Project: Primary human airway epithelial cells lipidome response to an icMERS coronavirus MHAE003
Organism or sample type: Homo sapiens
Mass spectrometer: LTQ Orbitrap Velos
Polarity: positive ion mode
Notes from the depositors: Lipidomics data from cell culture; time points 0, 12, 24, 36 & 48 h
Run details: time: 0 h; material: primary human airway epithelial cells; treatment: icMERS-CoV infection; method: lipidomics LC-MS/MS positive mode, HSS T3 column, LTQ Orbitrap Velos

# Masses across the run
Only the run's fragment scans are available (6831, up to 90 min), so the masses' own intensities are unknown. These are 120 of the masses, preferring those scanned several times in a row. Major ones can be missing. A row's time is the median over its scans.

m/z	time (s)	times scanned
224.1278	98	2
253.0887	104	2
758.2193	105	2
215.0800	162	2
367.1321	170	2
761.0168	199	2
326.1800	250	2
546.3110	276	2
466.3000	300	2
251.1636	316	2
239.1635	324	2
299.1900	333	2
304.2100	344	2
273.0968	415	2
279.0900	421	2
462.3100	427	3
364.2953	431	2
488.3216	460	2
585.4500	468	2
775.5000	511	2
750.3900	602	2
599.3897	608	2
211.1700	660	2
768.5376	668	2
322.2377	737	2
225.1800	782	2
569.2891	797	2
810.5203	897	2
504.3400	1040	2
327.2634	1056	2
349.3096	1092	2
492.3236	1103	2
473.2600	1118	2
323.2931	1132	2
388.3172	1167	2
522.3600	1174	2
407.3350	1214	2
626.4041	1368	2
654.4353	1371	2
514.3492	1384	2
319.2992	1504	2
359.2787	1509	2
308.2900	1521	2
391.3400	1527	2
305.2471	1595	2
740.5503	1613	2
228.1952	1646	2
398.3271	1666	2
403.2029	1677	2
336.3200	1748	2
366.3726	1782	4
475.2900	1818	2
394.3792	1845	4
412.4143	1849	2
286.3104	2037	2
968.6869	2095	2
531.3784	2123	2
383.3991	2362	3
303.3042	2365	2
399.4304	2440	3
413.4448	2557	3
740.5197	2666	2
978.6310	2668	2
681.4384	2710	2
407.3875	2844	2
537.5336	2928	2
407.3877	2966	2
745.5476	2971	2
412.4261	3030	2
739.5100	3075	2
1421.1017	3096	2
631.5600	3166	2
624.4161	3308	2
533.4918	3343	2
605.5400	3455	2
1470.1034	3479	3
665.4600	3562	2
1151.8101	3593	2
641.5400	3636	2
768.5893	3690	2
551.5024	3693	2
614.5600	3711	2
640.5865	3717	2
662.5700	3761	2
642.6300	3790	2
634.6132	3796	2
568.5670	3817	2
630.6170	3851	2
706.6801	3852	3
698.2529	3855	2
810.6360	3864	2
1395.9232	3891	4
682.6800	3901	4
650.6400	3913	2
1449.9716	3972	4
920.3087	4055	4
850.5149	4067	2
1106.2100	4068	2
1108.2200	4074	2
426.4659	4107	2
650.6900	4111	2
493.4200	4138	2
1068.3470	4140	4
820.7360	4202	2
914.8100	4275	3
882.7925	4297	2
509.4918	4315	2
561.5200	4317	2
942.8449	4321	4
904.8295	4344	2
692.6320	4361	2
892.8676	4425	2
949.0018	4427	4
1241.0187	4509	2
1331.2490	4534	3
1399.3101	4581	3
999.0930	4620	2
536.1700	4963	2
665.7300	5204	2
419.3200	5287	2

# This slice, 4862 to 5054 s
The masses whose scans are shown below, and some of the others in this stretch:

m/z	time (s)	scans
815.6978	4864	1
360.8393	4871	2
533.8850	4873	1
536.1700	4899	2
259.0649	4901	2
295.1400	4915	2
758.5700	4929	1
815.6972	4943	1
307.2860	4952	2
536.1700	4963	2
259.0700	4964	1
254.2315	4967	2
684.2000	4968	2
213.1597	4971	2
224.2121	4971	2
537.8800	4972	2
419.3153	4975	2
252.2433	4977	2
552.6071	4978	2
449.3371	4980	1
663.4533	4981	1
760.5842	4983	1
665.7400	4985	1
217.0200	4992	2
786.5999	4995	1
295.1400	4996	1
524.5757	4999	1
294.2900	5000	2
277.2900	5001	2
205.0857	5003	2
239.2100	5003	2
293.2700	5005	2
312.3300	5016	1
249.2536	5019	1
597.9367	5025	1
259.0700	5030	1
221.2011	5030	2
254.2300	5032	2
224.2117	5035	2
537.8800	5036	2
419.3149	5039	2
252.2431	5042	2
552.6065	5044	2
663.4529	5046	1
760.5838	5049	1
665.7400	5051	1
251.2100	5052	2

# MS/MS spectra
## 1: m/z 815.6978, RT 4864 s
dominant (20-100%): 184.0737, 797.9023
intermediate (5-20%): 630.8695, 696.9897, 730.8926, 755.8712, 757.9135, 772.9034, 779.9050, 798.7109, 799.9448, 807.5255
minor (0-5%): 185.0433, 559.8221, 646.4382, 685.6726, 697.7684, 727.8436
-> Level 3: SM 42:1;O2 | C47H95N2O6P | [M+H]+.
Assigned peaks: 184.0737 C5H15NO4P+

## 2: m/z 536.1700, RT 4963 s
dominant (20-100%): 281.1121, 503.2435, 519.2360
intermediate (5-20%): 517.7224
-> Reads as siloxane background ion. A better scan would help confirm this.

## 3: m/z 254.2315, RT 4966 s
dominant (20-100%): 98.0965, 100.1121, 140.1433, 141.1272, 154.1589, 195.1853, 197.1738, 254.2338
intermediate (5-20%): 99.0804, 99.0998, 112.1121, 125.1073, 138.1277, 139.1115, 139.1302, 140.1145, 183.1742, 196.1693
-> Formula: undetermined. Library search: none.

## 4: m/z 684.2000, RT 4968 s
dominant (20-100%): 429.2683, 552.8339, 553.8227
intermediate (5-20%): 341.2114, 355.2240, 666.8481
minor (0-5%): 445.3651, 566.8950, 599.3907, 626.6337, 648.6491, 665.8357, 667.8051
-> Reads as siloxane background ion. A better scan would help confirm this.

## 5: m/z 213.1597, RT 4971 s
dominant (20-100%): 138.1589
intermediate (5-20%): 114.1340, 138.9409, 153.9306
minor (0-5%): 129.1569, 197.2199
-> The ion is C11H21N2O2+. A better scan would help confirm this. Much of the strong signal is not assigned to this ion.

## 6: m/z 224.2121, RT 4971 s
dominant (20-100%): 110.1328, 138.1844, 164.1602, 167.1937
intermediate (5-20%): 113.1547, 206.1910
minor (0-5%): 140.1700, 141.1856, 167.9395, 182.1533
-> The ion is C13H26N3+. A better scan would help confirm this. Much of the strong signal is not assigned to this ion.

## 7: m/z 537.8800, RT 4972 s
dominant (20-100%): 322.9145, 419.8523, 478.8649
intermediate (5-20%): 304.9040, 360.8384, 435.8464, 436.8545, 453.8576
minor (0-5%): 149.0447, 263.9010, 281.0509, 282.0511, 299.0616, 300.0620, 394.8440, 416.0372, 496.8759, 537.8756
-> Reads as inorganic or metal-containing ion.

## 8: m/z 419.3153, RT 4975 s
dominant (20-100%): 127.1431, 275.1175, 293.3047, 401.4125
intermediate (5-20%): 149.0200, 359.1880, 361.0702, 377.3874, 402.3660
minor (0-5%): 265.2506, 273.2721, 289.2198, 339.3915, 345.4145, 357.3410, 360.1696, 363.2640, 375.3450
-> Tentative composition C26H43O4+. Much of the strong signal is not assigned to this ion.

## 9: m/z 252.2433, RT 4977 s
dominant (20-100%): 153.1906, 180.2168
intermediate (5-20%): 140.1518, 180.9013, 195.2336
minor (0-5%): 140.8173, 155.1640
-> The ion is C15H30N3+. A better scan would help confirm this. Much of the strong signal is not assigned to this ion.

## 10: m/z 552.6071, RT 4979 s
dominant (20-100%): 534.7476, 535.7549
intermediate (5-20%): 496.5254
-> Tentative composition C37H78NO+.

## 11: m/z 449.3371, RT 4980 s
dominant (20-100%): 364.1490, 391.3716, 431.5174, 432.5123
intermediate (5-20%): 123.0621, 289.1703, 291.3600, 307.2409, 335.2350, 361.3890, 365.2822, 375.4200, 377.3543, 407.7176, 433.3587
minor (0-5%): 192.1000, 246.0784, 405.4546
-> Tentative composition C26H45N2O4+. A better scan would help confirm this.

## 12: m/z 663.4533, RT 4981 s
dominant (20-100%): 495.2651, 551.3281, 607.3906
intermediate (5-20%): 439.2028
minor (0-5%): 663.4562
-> [M+H]+ of C42H63O4P, probably Tris(2,4-di-tert-butylphenyl)phosphate, CC(C)(C)c1ccc(OP(=O)(Oc2ccc(C(C)(C)C)cc2C(C)(C)C)Oc2ccc(C(C)(C)C)cc2C(C)(C)C)c(C(C)(C)C)c1. Class: Organic phosphoric acids and derivatives.
Chance of each structure for C42H63O4P [M+H]+: Tris(2,4-di-tert-butylphenyl)phosphate, CC(C)(C)c1ccc(OP(=O)(Oc2ccc(C(C)(C)C)cc2C(C)(C)C)Oc2ccc(C(C)(C)C)cc2C(C)(C)C)c(C(C)(C)C)c1 (0.80); tris(3,5-ditert-butylphenyl) phosphate, CC(C)(C)c1cc(OP(=O)(Oc2cc(C(C)(C)C)cc(C(C)(C)C)c2)Oc2cc(C(C)(C)C)cc(C(C)(C)C)c2)cc(C(C)(C)C)c1 (0.04); other (0.16)
Assigned peaks: 439.2028 C26H32O4P+; 495.2651 C30H40O4P+; 551.3281 C34H48O4P+; 607.3906 C38H56O4P+ loss of C4H8; 663.4562 precursor

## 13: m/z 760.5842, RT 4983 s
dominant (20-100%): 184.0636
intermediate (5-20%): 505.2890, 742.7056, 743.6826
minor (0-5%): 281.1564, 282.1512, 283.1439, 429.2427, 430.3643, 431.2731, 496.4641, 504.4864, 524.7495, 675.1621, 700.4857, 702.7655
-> Tentative composition C42H83NO8P+. A better scan would help confirm this.

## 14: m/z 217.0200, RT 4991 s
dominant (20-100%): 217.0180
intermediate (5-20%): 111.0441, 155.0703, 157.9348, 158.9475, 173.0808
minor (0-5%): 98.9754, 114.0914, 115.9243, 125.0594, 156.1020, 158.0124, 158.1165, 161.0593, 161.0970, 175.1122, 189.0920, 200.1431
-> Formula: undetermined. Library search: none.

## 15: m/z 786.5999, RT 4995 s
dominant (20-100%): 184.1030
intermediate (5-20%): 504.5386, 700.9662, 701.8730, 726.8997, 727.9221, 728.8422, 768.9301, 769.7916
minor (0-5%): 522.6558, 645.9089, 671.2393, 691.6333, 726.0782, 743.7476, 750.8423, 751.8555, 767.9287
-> Tentative composition C44H85NO8P+.

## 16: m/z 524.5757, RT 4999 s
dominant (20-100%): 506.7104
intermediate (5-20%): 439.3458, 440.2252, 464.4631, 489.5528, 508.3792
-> Tentative composition C35H74NO+.

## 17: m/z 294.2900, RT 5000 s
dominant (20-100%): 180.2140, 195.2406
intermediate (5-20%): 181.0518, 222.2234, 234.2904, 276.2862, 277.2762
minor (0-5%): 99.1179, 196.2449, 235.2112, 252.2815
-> The ion is C18H36N3+. A better scan would help confirm this. Much of the strong signal is not assigned to this ion.

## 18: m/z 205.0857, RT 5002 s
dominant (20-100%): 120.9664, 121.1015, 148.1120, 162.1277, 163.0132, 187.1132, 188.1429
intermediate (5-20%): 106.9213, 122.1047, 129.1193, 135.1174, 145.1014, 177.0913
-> Tentative composition C12H13O3+. The call may need more than this one scan.

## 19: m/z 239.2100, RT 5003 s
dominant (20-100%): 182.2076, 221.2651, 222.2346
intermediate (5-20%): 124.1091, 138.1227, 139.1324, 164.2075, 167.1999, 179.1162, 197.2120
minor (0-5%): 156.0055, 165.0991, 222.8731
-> The ion is C14H27N2O+. A better scan would help confirm this. Much of the strong signal is not assigned to this ion.

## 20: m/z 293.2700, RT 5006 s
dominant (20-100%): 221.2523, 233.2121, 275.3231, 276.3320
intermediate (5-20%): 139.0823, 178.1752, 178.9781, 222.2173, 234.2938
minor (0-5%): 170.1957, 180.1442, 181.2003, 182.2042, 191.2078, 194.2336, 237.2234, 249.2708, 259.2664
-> The ion is C17H33N4+. A better scan would help confirm this. Much of the strong signal is not assigned to this ion.

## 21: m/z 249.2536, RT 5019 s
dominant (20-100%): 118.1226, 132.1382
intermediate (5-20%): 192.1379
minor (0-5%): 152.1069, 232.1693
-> Fragments with one fitting formula: 132.1382 C7H18NO+, 118.1226 C6H16NO+. Formula: undetermined. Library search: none.

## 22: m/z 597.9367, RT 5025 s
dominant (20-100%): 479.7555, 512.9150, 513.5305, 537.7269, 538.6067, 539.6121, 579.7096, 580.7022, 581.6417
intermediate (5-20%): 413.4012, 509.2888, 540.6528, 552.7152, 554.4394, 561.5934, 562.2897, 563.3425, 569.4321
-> Reads as inorganic or metal-containing ion.

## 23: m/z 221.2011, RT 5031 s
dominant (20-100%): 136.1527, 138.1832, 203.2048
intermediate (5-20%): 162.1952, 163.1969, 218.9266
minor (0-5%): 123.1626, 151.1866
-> Tentative composition C14H25N2+. Another ion of the same compound would help confirm this. Much of the strong signal is not assigned to this ion.

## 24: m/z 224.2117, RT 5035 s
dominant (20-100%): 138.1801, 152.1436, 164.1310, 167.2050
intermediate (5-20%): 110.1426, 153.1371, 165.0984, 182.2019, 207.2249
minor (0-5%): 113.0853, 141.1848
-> Ion C13H26N3+, likely [M+H]+ of C13H25N3; structure open. A better scan would help confirm this.
Assigned peaks: 152.1436 C10H18N+ loss of C3H8N2; 164.1310 C10H16N2+•

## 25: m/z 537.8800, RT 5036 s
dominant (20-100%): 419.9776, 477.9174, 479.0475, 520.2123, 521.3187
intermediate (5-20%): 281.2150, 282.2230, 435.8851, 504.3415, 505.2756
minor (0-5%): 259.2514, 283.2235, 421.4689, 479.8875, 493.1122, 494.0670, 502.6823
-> Reads as inorganic or metal-containing ion. A better scan would help confirm this.

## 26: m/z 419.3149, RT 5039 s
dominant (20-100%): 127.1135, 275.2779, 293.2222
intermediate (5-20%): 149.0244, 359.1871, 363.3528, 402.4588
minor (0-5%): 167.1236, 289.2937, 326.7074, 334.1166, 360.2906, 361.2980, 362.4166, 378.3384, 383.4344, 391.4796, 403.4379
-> Tentative composition C26H43O4+. Much of the strong signal is not assigned to this ion.

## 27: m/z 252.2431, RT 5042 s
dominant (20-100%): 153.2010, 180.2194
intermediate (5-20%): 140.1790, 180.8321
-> The ion is C15H30N3+. A better scan would help confirm this. Much of the strong signal is not assigned to this ion.

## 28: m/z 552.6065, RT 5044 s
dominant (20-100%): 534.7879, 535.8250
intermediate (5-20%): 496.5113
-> Tentative composition C37H78NO+.

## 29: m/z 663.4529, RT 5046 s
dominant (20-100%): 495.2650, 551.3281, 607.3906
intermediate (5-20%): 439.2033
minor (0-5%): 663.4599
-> [M+H]+ of C42H63O4P, probably Tris(2,4-di-tert-butylphenyl)phosphate, CC(C)(C)c1ccc(OP(=O)(Oc2ccc(C(C)(C)C)cc2C(C)(C)C)Oc2ccc(C(C)(C)C)cc2C(C)(C)C)c(C(C)(C)C)c1. Class: Organic phosphoric acids and derivatives.
Chance of each structure for C42H63O4P [M+H]+: Tris(2,4-di-tert-butylphenyl)phosphate, CC(C)(C)c1ccc(OP(=O)(Oc2ccc(C(C)(C)C)cc2C(C)(C)C)Oc2ccc(C(C)(C)C)cc2C(C)(C)C)c(C(C)(C)C)c1 (0.80); tris(3,5-ditert-butylphenyl) phosphate, CC(C)(C)c1cc(OP(=O)(Oc2cc(C(C)(C)C)cc(C(C)(C)C)c2)Oc2cc(C(C)(C)C)cc(C(C)(C)C)c2)cc(C(C)(C)C)c1 (0.04); other (0.16)
Assigned peaks: 439.2033 C26H32O4P+; 495.2650 C30H40O4P+; 551.3281 C34H48O4P+; 607.3906 C38H56O4P+ loss of C4H8; 663.4599 precursor

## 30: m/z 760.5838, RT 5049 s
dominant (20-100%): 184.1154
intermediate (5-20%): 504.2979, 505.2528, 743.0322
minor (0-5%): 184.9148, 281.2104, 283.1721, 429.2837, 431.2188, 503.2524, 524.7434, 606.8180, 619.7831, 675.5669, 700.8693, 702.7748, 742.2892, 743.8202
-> Tentative composition C42H83NO8P+. A better scan would help confirm this. Much of the strong signal is not assigned to this ion.

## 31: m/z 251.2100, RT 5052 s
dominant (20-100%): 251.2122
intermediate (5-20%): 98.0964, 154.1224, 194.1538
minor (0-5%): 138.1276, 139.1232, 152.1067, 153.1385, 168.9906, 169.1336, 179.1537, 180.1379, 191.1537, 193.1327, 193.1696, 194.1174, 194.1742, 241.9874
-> Candidate ion formulas, none certain: C15H27N2O+, score 0.66. If right, neutral C15H26N2O, [M+H]+. If C15H27N2O+: fragment formulas: 194.1538 C12H20NO+, 193.1696 C12H21N2+, 193.1327 C11H17N2O+, 191.1537 C12H19N2+, 180.1379 C11H18NO+, 179.1537 C11H19N2+, 169.1336 C9H17N2O+, 154.1224 C9H16NO+, 153.1385 C9H17N2+, 152.1067 C9H14NO+, 139.1232 C8H15N2+, 138.1276 C9H16N+, 98.0964 C6H12N+. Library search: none.

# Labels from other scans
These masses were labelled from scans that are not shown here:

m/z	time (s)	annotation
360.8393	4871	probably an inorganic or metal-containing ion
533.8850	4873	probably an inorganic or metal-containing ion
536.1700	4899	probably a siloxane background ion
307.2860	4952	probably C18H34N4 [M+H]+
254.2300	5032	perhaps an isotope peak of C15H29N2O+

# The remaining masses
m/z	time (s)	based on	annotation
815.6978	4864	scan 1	SM 42:1;O2, C47H95N2O6P [M+H]+
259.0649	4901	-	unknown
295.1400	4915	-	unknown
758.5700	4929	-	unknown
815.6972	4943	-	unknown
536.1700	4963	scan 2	probably a siloxane background ion
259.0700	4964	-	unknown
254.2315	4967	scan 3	unknown
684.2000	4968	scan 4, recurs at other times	probably a siloxane background ion (perhaps background, or a peak's tail)
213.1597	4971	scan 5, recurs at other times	probably C11H21N2O2+ (the spectrum may be mixed) (perhaps background, or a peak's tail)
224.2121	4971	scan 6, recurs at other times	probably C13H26N3+ (the spectrum may be mixed) (perhaps background, or a peak's tail)
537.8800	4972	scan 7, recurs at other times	probably an inorganic or metal-containing ion (perhaps background, or a peak's tail)
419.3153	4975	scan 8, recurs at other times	tentatively C26H43O4+ (the spectrum may be mixed) (perhaps background, or a peak's tail)
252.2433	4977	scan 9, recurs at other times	probably C15H30N3+ (the spectrum may be mixed) (perhaps background, or a peak's tail)
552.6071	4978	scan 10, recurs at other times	tentatively C37H78NO+ (perhaps background, or a peak's tail)
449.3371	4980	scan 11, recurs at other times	tentatively C26H45N2O4+ (perhaps background, or a peak's tail)
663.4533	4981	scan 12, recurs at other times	likely Tris(2,4-di-tert-butylphenyl)phosphate, C42H63O4P [M+H]+, usually a lab contaminant (perhaps background, or a peak's tail)
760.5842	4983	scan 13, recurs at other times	tentatively C42H83NO8P+ (perhaps background, or a peak's tail)
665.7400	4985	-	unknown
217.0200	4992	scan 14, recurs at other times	unknown (perhaps background, or a peak's tail)
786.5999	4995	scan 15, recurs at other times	tentatively C44H85NO8P+ (perhaps background, or a peak's tail)
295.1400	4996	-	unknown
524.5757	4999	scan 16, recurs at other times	tentatively C35H74NO+ (perhaps background, or a peak's tail)
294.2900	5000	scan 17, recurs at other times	probably C18H36N3+ (the spectrum may be mixed) (perhaps background, or a peak's tail)
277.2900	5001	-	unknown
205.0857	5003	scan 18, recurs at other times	tentatively C12H13O3+ (perhaps background, or a peak's tail)
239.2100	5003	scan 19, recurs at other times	probably C14H27N2O+ (the spectrum may be mixed) (perhaps background, or a peak's tail)
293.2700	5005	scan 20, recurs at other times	probably C17H33N4+ (the spectrum may be mixed) (perhaps background, or a peak's tail)
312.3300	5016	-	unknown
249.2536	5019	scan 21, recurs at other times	unknown (perhaps background, or a peak's tail)
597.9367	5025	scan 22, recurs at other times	probably an inorganic or metal-containing ion (perhaps background, or a peak's tail)
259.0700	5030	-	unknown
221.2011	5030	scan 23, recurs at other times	tentatively C14H25N2+ (the spectrum may be mixed) (perhaps background, or a peak's tail)
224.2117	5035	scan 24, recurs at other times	probably C13H25N3 [M+H]+ (perhaps background, or a peak's tail)
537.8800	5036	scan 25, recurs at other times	probably an inorganic or metal-containing ion (perhaps background, or a peak's tail)
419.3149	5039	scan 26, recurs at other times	tentatively C26H43O4+ (the spectrum may be mixed) (perhaps background, or a peak's tail)
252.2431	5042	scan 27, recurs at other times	probably C15H30N3+ (the spectrum may be mixed) (perhaps background, or a peak's tail)
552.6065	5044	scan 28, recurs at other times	tentatively C37H78NO+ (perhaps background, or a peak's tail)
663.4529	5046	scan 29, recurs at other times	likely Tris(2,4-di-tert-butylphenyl)phosphate, C42H63O4P [M+H]+, usually a lab contaminant (perhaps background, or a peak's tail)
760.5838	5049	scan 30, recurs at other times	tentatively C42H83NO8P+ (the spectrum may be mixed) (perhaps background, or a peak's tail)
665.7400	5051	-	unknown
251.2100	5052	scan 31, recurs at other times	unknown (perhaps background, or a peak's tail)